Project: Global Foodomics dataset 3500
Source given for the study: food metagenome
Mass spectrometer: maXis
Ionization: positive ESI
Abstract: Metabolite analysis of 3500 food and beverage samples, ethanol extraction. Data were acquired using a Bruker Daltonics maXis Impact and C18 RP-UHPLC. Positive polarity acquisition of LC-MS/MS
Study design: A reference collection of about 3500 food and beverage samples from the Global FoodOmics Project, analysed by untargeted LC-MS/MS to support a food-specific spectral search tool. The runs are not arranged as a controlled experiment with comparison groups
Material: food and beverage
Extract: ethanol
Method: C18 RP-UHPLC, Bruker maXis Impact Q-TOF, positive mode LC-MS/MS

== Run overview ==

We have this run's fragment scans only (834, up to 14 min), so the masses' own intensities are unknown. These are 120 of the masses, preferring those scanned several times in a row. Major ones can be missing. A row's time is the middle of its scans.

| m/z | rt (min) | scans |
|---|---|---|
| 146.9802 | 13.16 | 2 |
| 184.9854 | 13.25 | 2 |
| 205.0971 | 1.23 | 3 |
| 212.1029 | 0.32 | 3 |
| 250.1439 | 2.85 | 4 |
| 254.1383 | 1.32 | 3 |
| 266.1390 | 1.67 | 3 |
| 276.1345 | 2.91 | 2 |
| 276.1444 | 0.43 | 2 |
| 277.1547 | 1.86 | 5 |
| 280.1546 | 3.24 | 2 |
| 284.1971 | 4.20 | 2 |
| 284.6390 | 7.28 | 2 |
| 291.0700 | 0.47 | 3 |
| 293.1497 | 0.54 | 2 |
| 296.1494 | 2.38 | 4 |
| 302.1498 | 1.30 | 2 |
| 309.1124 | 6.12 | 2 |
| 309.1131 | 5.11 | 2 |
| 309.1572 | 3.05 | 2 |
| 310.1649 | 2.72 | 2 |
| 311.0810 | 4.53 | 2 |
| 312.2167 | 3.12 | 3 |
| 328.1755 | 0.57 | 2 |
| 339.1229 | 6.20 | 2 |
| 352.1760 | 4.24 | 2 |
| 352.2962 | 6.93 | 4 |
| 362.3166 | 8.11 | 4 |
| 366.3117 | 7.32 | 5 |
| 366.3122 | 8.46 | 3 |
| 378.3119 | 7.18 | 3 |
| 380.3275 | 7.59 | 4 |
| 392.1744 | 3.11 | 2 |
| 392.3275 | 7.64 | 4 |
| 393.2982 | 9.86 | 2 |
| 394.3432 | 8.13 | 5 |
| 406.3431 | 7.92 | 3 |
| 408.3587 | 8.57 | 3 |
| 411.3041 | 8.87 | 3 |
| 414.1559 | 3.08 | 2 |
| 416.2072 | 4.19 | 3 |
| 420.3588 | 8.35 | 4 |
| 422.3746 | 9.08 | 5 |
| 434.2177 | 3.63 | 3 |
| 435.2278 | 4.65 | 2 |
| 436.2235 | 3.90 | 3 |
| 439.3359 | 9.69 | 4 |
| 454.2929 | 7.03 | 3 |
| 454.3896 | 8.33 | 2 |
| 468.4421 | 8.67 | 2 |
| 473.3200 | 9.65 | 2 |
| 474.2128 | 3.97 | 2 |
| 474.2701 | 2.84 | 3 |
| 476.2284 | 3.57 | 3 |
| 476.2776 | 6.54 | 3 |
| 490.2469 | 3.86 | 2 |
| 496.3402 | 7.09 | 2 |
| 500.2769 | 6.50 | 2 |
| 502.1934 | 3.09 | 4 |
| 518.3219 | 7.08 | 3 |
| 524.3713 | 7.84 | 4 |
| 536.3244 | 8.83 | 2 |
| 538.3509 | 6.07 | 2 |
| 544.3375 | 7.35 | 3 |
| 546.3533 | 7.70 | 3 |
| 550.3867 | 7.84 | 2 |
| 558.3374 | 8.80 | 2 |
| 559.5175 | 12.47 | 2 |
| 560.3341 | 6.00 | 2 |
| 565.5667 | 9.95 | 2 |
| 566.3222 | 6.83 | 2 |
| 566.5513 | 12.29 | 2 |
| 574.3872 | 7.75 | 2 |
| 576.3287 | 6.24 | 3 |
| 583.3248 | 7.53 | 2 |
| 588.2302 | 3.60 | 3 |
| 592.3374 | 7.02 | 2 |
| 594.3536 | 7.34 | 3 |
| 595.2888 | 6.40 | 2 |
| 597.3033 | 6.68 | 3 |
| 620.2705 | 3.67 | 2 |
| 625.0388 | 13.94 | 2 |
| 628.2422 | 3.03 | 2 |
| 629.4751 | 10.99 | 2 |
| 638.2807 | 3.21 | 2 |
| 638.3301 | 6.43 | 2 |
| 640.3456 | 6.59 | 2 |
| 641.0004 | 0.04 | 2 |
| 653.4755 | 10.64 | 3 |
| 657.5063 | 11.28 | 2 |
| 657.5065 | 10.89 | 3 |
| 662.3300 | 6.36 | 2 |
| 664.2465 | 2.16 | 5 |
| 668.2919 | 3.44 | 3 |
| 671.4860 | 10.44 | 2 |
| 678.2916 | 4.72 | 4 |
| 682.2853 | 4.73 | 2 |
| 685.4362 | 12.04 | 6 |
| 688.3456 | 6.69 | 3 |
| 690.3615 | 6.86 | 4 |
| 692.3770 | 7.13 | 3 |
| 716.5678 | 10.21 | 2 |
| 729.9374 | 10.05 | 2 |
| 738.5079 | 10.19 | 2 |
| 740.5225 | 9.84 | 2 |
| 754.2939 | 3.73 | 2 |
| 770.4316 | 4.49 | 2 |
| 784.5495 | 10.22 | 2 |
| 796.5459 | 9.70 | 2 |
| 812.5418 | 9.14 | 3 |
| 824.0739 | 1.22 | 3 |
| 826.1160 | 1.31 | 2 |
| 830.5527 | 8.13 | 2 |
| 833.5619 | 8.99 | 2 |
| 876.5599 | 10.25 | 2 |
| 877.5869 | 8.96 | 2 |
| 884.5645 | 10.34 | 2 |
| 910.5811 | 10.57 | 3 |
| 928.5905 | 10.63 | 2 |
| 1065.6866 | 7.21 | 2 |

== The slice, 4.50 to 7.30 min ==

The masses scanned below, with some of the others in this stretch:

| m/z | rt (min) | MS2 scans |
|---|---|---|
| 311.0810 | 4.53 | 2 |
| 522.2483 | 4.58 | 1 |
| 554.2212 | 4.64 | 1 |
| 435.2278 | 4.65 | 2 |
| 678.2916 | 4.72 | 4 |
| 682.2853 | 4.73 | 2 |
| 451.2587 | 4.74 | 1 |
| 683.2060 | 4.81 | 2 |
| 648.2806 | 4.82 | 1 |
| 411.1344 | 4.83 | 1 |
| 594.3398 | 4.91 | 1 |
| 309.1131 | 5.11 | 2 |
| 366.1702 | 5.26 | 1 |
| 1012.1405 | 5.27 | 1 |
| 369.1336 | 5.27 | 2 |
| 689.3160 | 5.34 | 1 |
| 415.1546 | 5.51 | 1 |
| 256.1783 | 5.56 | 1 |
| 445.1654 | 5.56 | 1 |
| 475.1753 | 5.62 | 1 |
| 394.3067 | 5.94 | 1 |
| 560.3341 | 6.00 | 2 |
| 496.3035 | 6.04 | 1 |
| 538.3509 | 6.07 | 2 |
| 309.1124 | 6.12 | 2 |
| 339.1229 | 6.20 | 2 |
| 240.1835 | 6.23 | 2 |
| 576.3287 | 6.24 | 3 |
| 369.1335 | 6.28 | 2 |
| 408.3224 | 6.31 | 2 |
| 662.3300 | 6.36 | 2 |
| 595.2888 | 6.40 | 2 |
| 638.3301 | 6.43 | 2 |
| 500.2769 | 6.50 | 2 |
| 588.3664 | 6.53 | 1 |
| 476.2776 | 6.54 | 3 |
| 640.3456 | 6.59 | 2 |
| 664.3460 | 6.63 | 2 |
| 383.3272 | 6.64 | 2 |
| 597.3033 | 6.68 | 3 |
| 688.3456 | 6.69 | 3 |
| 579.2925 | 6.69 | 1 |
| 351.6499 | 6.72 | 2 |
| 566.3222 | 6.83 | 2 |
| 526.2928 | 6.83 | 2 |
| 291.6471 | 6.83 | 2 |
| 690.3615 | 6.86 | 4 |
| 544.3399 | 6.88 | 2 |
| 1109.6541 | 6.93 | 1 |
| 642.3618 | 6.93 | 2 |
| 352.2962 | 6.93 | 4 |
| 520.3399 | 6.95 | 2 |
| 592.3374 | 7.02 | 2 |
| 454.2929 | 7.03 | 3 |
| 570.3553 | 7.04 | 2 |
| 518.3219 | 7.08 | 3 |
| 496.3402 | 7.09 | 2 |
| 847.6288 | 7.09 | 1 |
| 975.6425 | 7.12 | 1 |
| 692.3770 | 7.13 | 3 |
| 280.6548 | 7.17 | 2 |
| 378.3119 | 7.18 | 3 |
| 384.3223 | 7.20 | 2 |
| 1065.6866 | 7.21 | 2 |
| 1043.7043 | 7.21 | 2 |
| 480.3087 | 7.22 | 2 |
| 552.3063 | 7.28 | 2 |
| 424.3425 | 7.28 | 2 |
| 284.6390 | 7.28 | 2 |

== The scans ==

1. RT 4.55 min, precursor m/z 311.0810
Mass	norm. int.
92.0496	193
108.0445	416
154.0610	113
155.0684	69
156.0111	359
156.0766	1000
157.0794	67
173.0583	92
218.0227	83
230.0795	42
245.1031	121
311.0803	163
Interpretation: Likely Sulfadimethoxine, COc1cc(NS(=O)(=O)c2ccc(N)cc2)nc(OC)n1 (C12H14N4O4S, [M+H]+).
Candidates for C12H14N4O4S [M+H]+, with the chance of each: Sulfadimethoxine, COc1cc(NS(=O)(=O)c2ccc(N)cc2)nc(OC)n1 79%; sulphamoprine, COc1cc(OC)nc(NS(=O)(=O)c2ccc(N)cc2)n1 9%; Sulfadoxine, COc1ncnc(NS(=O)(=O)c2ccc(N)cc2)c1OC 5%; none of these 7%
Fragment ions: 92.0496 C6H6N+; 108.0445 C6H6NO+; 154.0610 C6H8N3O2+; 156.0111 C6H6NO2S+; 156.0766 C6H10N3O2+; 218.0227 C6H8N3O4S+; 245.1031 C12H13N4O2+; 311.0803 precursor

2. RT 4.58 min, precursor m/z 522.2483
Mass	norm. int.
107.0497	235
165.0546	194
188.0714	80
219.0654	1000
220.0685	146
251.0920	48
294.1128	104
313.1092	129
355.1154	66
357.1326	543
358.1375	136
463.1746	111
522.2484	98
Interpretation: Mass differences fit C3H9N to 463.1746. Low-mass fragments fit 107.0497 C7H7O+.

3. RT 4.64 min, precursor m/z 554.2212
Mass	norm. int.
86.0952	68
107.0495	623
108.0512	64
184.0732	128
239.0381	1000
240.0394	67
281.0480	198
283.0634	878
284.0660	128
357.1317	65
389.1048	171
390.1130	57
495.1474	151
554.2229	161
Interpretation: Mass differences fit C3H9N to 495.1474. Low-mass fragments fit 107.0495 C7H7O+.

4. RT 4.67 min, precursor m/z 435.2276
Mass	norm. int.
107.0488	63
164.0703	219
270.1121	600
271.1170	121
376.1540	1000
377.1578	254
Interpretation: Mass differences fit C3H9N to 376.1540. Low-mass fragments fit 107.0488 C7H7O+. Formula candidates: C18H35N4O6S+ 0.17.

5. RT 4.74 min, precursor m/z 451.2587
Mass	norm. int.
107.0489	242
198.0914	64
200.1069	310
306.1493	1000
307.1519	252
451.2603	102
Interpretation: Ion formula probably C27H35N2O4+.
Fragment ions: 107.0489 C7H7O+; 198.0914 C13H12NO+; 200.1069 C13H14NO+; 306.1493 C20H20NO2+; 451.2603 precursor

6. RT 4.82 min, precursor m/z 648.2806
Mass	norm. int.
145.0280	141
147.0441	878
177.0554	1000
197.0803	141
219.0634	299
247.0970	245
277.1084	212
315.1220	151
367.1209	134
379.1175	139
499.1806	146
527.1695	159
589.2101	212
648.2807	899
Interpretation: Unassigned.

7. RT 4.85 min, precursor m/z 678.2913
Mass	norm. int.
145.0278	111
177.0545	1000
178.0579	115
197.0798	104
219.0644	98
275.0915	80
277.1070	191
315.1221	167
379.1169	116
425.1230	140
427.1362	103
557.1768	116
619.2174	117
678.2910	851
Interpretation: Mass differences fit C3H9N to 619.2174.

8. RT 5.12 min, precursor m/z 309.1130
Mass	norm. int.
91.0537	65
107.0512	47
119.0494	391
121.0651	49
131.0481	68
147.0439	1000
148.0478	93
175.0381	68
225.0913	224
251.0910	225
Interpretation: [M+H]+ of C19H16O4; probably Bisdemethoxycurcumin, O=C(C=Cc1ccc(O)cc1)CC(=O)C=Cc1ccc(O)cc1 or a near isomer.
Candidates for C19H16O4 [M+H]+, with the chance of each: Bisdemethoxycurcumin, O=C(C=Cc1ccc(O)cc1)CC(=O)C=Cc1ccc(O)cc1 30%; 5-hydroxy-1,7-bis(2-hydroxyphenyl)hepta-1,4,6-trien-3-one, O=C(C=Cc1ccccc1O)C=C(O)C=Cc1ccccc1O 8%; 5-hydroxy-1,7-bis(3-hydroxyphenyl)hepta-1,4,6-trien-3-one, O=C(C=Cc1cccc(O)c1)C=C(O)C=Cc1cccc(O)c1 4%; none of these 58%
Fragment ions: 91.0537 C7H7+; 119.0494 C8H7O+; 121.0651 C8H9O+; 147.0439 C9H7O2+; 175.0381 C10H7O3+; 225.0913 C15H13O2+

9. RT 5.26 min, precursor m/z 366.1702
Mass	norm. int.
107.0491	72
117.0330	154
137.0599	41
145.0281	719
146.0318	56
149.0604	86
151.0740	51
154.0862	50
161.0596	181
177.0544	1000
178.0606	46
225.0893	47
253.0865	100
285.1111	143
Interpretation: Ion formula probably C22H24NO4+.
Fragment ions: 107.0491 C7H7O+; 117.0330 C8H5O+; 137.0599 C8H9O2+; 145.0281 C9H5O2+; 149.0604 C9H9O2+; 154.0862 C8H12NO2+; 161.0596 C10H9O2+; 177.0544 C10H9O3+; 253.0865 C16H13O3+; 285.1111 C17H17O4+

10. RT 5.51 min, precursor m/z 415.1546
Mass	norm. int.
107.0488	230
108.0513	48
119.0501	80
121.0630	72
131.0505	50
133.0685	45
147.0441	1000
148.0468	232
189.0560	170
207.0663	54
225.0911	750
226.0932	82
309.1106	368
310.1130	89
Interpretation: Low-mass fragments fit 107.0488 C7H7O+.

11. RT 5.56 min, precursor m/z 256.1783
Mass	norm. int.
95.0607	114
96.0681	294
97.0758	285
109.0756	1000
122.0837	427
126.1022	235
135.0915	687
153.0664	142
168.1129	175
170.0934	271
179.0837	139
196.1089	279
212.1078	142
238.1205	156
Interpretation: Low-mass fragments fit 168.1129 C8H14N3O+, 153.0664 C7H9N2O2+, 135.0915 C8H11N2+, 126.1022 C6H12N3+, 109.0756 C6H9N2+, 97.0758 C5H9N2+, 95.0607 C5H7N2+.

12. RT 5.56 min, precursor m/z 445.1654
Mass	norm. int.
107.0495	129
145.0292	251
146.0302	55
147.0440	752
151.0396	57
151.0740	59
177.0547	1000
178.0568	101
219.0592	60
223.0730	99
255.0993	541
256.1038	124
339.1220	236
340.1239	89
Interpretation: Low-mass fragments fit 107.0495 C7H7O+.

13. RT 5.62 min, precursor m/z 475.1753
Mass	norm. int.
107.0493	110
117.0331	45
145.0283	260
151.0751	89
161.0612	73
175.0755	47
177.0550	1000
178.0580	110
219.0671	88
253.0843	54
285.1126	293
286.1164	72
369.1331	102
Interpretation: Ion C28H27O7+, likely [M+H]+ of C28H26O7; structure open.
Candidates for C28H26O7 [M+H]+, with the chance of each: COc1cc(C=CC(=O)C(Cc2ccc(O)cc2)C(=O)C=Cc2ccc(O)c(OC)c2)ccc1O 48%; COc1cc(C=CC(=O)CC(=O)C=Cc2ccc(O)c(OCCc3ccccc3O)c2)ccc1O 4%; COc1cc(C=CC(=O)CC(=O)C=Cc2ccc(OCc3ccc(O)cc3)c(OC)c2)ccc1O (in silico) 3%; none of these 45%
Fragment ions: 107.0493 C7H7O+; 117.0331 C8H5O+; 145.0283 C9H5O2+; 151.0751 C9H11O2+; 175.0755 C11H11O2+; 177.0550 C10H9O3+; 285.1126 C17H17O4+; 369.1331 C21H21O6+

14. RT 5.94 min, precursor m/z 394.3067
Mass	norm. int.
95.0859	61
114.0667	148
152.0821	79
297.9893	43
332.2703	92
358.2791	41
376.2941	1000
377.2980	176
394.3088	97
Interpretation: Ion formula probably C22H40N3O3+.

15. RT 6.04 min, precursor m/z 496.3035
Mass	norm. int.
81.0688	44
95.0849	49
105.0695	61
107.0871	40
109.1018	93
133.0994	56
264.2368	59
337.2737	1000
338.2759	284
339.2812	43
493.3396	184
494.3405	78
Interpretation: Ion formula probably C23H47NO8P+.
Fragment ions: 95.0849 C7H11+; 105.0695 C8H9+; 109.1018 C8H13+; 337.2737 C21H37O3+

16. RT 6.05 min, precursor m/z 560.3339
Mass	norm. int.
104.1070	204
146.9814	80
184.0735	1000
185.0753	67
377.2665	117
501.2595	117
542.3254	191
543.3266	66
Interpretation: Ion C28H51NO8P+, likely [M+H]+ of C28H50NO8P; structure open. Likely class: Glycerophospholipids.
Fragment ions: 104.1070 C5H14NO+; 184.0735 C5H15NO4P+; 501.2595 C25H42O8P+; 542.3254 C28H49NO7P+

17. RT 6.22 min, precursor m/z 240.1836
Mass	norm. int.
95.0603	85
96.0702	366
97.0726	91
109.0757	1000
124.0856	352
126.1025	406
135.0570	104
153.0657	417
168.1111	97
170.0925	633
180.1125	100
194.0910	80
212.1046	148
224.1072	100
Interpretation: Low-mass fragments fit 126.1025 C6H12N3+, 95.0603 C5H7N2+.

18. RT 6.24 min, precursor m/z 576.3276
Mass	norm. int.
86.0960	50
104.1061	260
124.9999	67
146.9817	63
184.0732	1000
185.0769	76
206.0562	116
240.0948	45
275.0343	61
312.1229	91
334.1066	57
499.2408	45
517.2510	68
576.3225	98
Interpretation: Ion formula probably C26H52NNaO9P+. Likely class: Glycerophospholipids.
Fragment ions: 86.0960 C5H12N+; 104.1061 C5H14NO+; 146.9817 C2H5NaO4P+; 206.0562 C5H14NNaO4P+; 576.3225 precursor

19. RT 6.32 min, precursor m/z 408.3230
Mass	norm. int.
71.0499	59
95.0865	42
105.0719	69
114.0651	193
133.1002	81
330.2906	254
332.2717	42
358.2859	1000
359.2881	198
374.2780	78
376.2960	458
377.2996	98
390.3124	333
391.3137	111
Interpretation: Ion C23H42N3O3+, likely [M+H]+ of C23H41N3O3; structure open.
Fragment ions: 71.0499 C4H7O+; 95.0865 C7H11+; 133.1002 C10H13+; 330.2906 C21H36N3+; 358.2859 C22H36N3O+; 376.2960 C22H38N3O2+; 390.3124 C23H40N3O2+

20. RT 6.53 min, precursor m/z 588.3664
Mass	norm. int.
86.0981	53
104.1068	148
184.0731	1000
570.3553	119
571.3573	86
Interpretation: Ion C30H55NO8P+, likely [M+H]+ of C30H54NO8P; structure open. Likely class: Glycerophospholipids.
Fragment ions: 104.1068 C5H14NO+; 184.0731 C5H15NO4P+; 570.3553 C30H53NO7P+

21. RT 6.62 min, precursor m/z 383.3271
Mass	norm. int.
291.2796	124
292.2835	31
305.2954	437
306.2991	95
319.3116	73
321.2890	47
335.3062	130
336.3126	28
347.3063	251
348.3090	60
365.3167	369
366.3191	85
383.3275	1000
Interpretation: Ion C22H43N2O3+, likely [M+H]+ of C22H42N2O3; structure open.
Fragment ions: 291.2796 C19H35N2+; 305.2954 C20H37N2+; 319.3116 C21H39N2+; 321.2890 C20H37N2O+; 335.3062 C21H39N2O+; 347.3063 C22H39N2O+; 365.3167 C22H41N2O2+; 383.3275 precursor

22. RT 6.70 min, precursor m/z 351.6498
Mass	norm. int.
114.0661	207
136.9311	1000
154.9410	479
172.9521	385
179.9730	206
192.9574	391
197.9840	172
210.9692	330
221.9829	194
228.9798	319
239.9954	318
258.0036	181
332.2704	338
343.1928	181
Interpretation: Low-mass fragments fit 114.0661 C4H8N3O+.

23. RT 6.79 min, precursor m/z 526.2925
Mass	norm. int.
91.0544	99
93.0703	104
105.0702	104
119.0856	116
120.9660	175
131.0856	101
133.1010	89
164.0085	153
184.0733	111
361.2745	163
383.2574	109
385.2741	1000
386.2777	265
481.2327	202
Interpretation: Composition C27H45NO7P+; not identified further.
Fragment ions: 91.0544 C7H7+; 93.0703 C7H9+; 105.0702 C8H9+; 119.0856 C9H11+; 131.0856 C10H11+; 133.1010 C10H13+; 184.0733 C5H15NO4P+; 361.2745 C23H37O3+; 383.2574 C25H35O3+; 385.2741 C25H37O3+

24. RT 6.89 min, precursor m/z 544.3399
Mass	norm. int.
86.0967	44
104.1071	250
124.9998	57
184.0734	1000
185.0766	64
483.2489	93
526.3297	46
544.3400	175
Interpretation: lysophosphatidylcholine; LPC 20:4; C28H50NO7P; [M+H]+.
Fragment ions: 86.0967 C5H12N+; 104.1071 C5H14NO+; 124.9998 C2H6O4P+; 184.0734 C5H15NO4P+; 526.3297 C28H49NO6P+; 544.3400 precursor

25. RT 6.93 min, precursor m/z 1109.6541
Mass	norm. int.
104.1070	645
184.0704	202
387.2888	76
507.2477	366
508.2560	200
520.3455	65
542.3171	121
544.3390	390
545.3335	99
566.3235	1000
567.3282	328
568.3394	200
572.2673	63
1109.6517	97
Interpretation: Comes out with scan 24, and together they fit one molecule, C28H50NO7P, as [M+H]+ there and [2M+Na]+ here. That would make the ion C56H100N2NaO14P2+.

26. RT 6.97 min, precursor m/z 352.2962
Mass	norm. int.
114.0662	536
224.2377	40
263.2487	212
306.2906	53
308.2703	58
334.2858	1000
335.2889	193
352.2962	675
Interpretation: Ion C20H38N3O2+, likely [M+H]+ of C20H37N3O2; structure open.
Fragment ions: 114.0662 C4H8N3O+; 224.2377 C15H30N+; 263.2487 C17H31N2+; 306.2906 C19H36N3+; 308.2703 C18H34N3O+; 334.2858 C20H36N3O+; 352.2962 precursor

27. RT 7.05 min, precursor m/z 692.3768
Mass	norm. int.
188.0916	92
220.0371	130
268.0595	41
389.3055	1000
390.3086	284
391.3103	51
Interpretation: Ion C33H59NO12P+, likely [M+H]+ of C33H58NO12P; structure open.
Candidates for C33H58NO12P [M+H]+, with the chance of each: CCCCCC=CCC=CCC=CCC=CCCCCCC(=O)OC(CO)COP(=O)(O)OCCNCC1(O)OCC(O)C(O)C1O (in silico) 11%; CCCCCC=CCC=CCC=CCC=CCCCCCC(=O)OCC(O)COP(=O)(O)OCCNCC1(O)OCC(O)C(O)C1O (in silico) 3%; none of these 86%
Fragment ions: 188.0916 C8H14NO4+; 220.0371 C7H11NO5P+; 268.0595 C15H10NO4+; 389.3055 C25H41O3+

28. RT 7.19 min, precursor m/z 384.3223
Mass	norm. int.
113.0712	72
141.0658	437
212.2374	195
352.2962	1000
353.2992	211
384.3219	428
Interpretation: Composition C21H42N3O3+; not identified further. This ion alone may not settle the call.
Fragment ions: 113.0712 C5H9N2O+; 141.0658 C6H9N2O2+; 212.2374 C14H30N+; 352.2962 C20H38N3O2+; 384.3219 precursor

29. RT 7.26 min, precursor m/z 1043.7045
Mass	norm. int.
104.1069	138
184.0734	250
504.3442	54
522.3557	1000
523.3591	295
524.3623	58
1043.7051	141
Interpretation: Composition C52H105N2O14P2+; not identified further. Much of the strong signal is not assigned to this ion.

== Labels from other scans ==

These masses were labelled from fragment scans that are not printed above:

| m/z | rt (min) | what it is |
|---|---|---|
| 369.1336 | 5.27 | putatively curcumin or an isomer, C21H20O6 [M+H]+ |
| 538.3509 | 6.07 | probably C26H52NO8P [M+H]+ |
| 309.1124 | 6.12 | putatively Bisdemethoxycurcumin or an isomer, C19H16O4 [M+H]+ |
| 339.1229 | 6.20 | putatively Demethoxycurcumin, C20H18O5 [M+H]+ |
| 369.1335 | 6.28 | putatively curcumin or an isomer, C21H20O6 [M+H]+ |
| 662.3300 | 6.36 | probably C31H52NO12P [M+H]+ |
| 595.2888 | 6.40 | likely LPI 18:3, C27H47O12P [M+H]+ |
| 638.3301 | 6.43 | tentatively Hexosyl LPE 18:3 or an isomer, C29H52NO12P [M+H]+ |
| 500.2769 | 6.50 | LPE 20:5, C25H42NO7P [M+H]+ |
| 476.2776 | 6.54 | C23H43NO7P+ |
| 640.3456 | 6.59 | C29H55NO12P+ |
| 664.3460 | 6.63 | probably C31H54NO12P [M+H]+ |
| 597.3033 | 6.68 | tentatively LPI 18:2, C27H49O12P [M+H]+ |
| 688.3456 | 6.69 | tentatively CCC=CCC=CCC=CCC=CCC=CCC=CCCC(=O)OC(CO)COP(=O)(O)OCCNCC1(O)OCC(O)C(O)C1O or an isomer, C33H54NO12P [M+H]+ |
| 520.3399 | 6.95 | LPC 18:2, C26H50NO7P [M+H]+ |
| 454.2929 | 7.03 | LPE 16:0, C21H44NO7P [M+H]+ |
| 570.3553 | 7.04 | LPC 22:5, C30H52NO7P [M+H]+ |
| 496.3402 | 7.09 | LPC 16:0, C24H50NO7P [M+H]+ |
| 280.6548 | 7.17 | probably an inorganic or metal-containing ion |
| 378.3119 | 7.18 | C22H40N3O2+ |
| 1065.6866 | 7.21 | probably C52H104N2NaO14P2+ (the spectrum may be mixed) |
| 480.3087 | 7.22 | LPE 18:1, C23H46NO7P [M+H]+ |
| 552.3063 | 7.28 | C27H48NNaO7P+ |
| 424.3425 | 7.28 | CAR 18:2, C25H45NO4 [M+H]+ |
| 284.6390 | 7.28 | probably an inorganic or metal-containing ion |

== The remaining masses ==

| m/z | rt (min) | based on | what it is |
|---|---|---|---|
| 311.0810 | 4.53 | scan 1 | likely Sulfadimethoxine, C12H14N4O4S [M+H]+, often an added standard |
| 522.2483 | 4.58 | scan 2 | no label |
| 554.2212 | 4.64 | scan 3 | no label |
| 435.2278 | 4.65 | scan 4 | no label |
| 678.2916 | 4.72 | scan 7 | no label |
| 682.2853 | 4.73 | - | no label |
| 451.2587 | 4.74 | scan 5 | tentatively C27H35N2O4+ |
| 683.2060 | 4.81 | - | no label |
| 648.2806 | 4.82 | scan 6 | no label |
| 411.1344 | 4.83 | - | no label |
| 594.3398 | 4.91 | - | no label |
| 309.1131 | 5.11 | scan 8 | likely Bisdemethoxycurcumin or an isomer, C19H16O4 [M+H]+ |
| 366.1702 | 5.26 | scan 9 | tentatively C22H24NO4+ |
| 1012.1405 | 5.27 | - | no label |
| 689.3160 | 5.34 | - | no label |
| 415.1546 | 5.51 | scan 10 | no label |
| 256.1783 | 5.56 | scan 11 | no label |
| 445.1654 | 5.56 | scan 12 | no label |
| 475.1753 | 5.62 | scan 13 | probably C28H26O7 [M+H]+ |
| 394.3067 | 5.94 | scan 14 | tentatively C22H40N3O3+ |
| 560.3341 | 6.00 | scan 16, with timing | probably C28H50NO8P [M+H]+, though it may just be [M+Na]+ of the molecule that gives 538.3509 (C26H52NO8P) |
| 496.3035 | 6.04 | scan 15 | tentatively C23H47NO8P+ |
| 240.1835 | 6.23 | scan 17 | no label |
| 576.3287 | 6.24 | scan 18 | tentatively C26H52NNaO9P+ |
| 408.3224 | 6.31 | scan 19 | probably C23H41N3O3 [M+H]+ |
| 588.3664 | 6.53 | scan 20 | probably C30H54NO8P [M+H]+ |
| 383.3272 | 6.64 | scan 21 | probably C22H42N2O3 [M+H]+ |
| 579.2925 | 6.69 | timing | probably [M+H-H2O]+ of the molecule that gives 597.3033 (tentatively LPI 18:2) |
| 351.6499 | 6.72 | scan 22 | no label |
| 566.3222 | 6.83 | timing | probably [M+Na]+ of the molecule that gives 544.3399 (LPC 20:4) |
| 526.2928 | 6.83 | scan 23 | C27H45NO7P+ |
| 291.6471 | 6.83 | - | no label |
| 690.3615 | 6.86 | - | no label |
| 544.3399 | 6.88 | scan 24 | LPC 20:4, C28H50NO7P [M+H]+ |
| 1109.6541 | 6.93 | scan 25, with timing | probably [2M+Na]+ of the molecule that gives 544.3399 (LPC 20:4) |
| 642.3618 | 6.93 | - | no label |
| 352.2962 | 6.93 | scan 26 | probably C20H37N3O2 [M+H]+ |
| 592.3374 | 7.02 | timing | probably [M+Na]+ of the molecule that gives 570.3553 (LPC 22:5) |
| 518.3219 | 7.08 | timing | probably [M+Na]+ of the molecule that gives 496.3402 (LPC 16:0) |
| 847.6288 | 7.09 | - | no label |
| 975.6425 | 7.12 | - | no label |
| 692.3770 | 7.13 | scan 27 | probably C33H58NO12P [M+H]+ |
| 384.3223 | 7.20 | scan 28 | probably C21H42N3O3+ |
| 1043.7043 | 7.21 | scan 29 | probably C52H105N2O14P2+ (the spectrum may be mixed) |

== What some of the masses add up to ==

- At 6.68 min, 2 masses probably come from one molecule, tentatively LPI 18:2 (C27H49O12P): 597.3033 [M+H]+ and 579.2925 [M+H-H2O]+.
- At 6.88 min, 3 masses probably come from one molecule, LPC 20:4 (C28H50NO7P): 544.3399 [M+H]+, 566.3222 [M+Na]+ and 1109.6541 [2M+Na]+.
- At 7.04 min, 2 masses probably come from one molecule, LPC 22:5 (C30H52NO7P): 570.3553 [M+H]+ and 592.3374 [M+Na]+.
- At 7.09 min, 2 masses probably come from one molecule, LPC 16:0 (C24H50NO7P): 496.3402 [M+H]+ and 518.3219 [M+Na]+.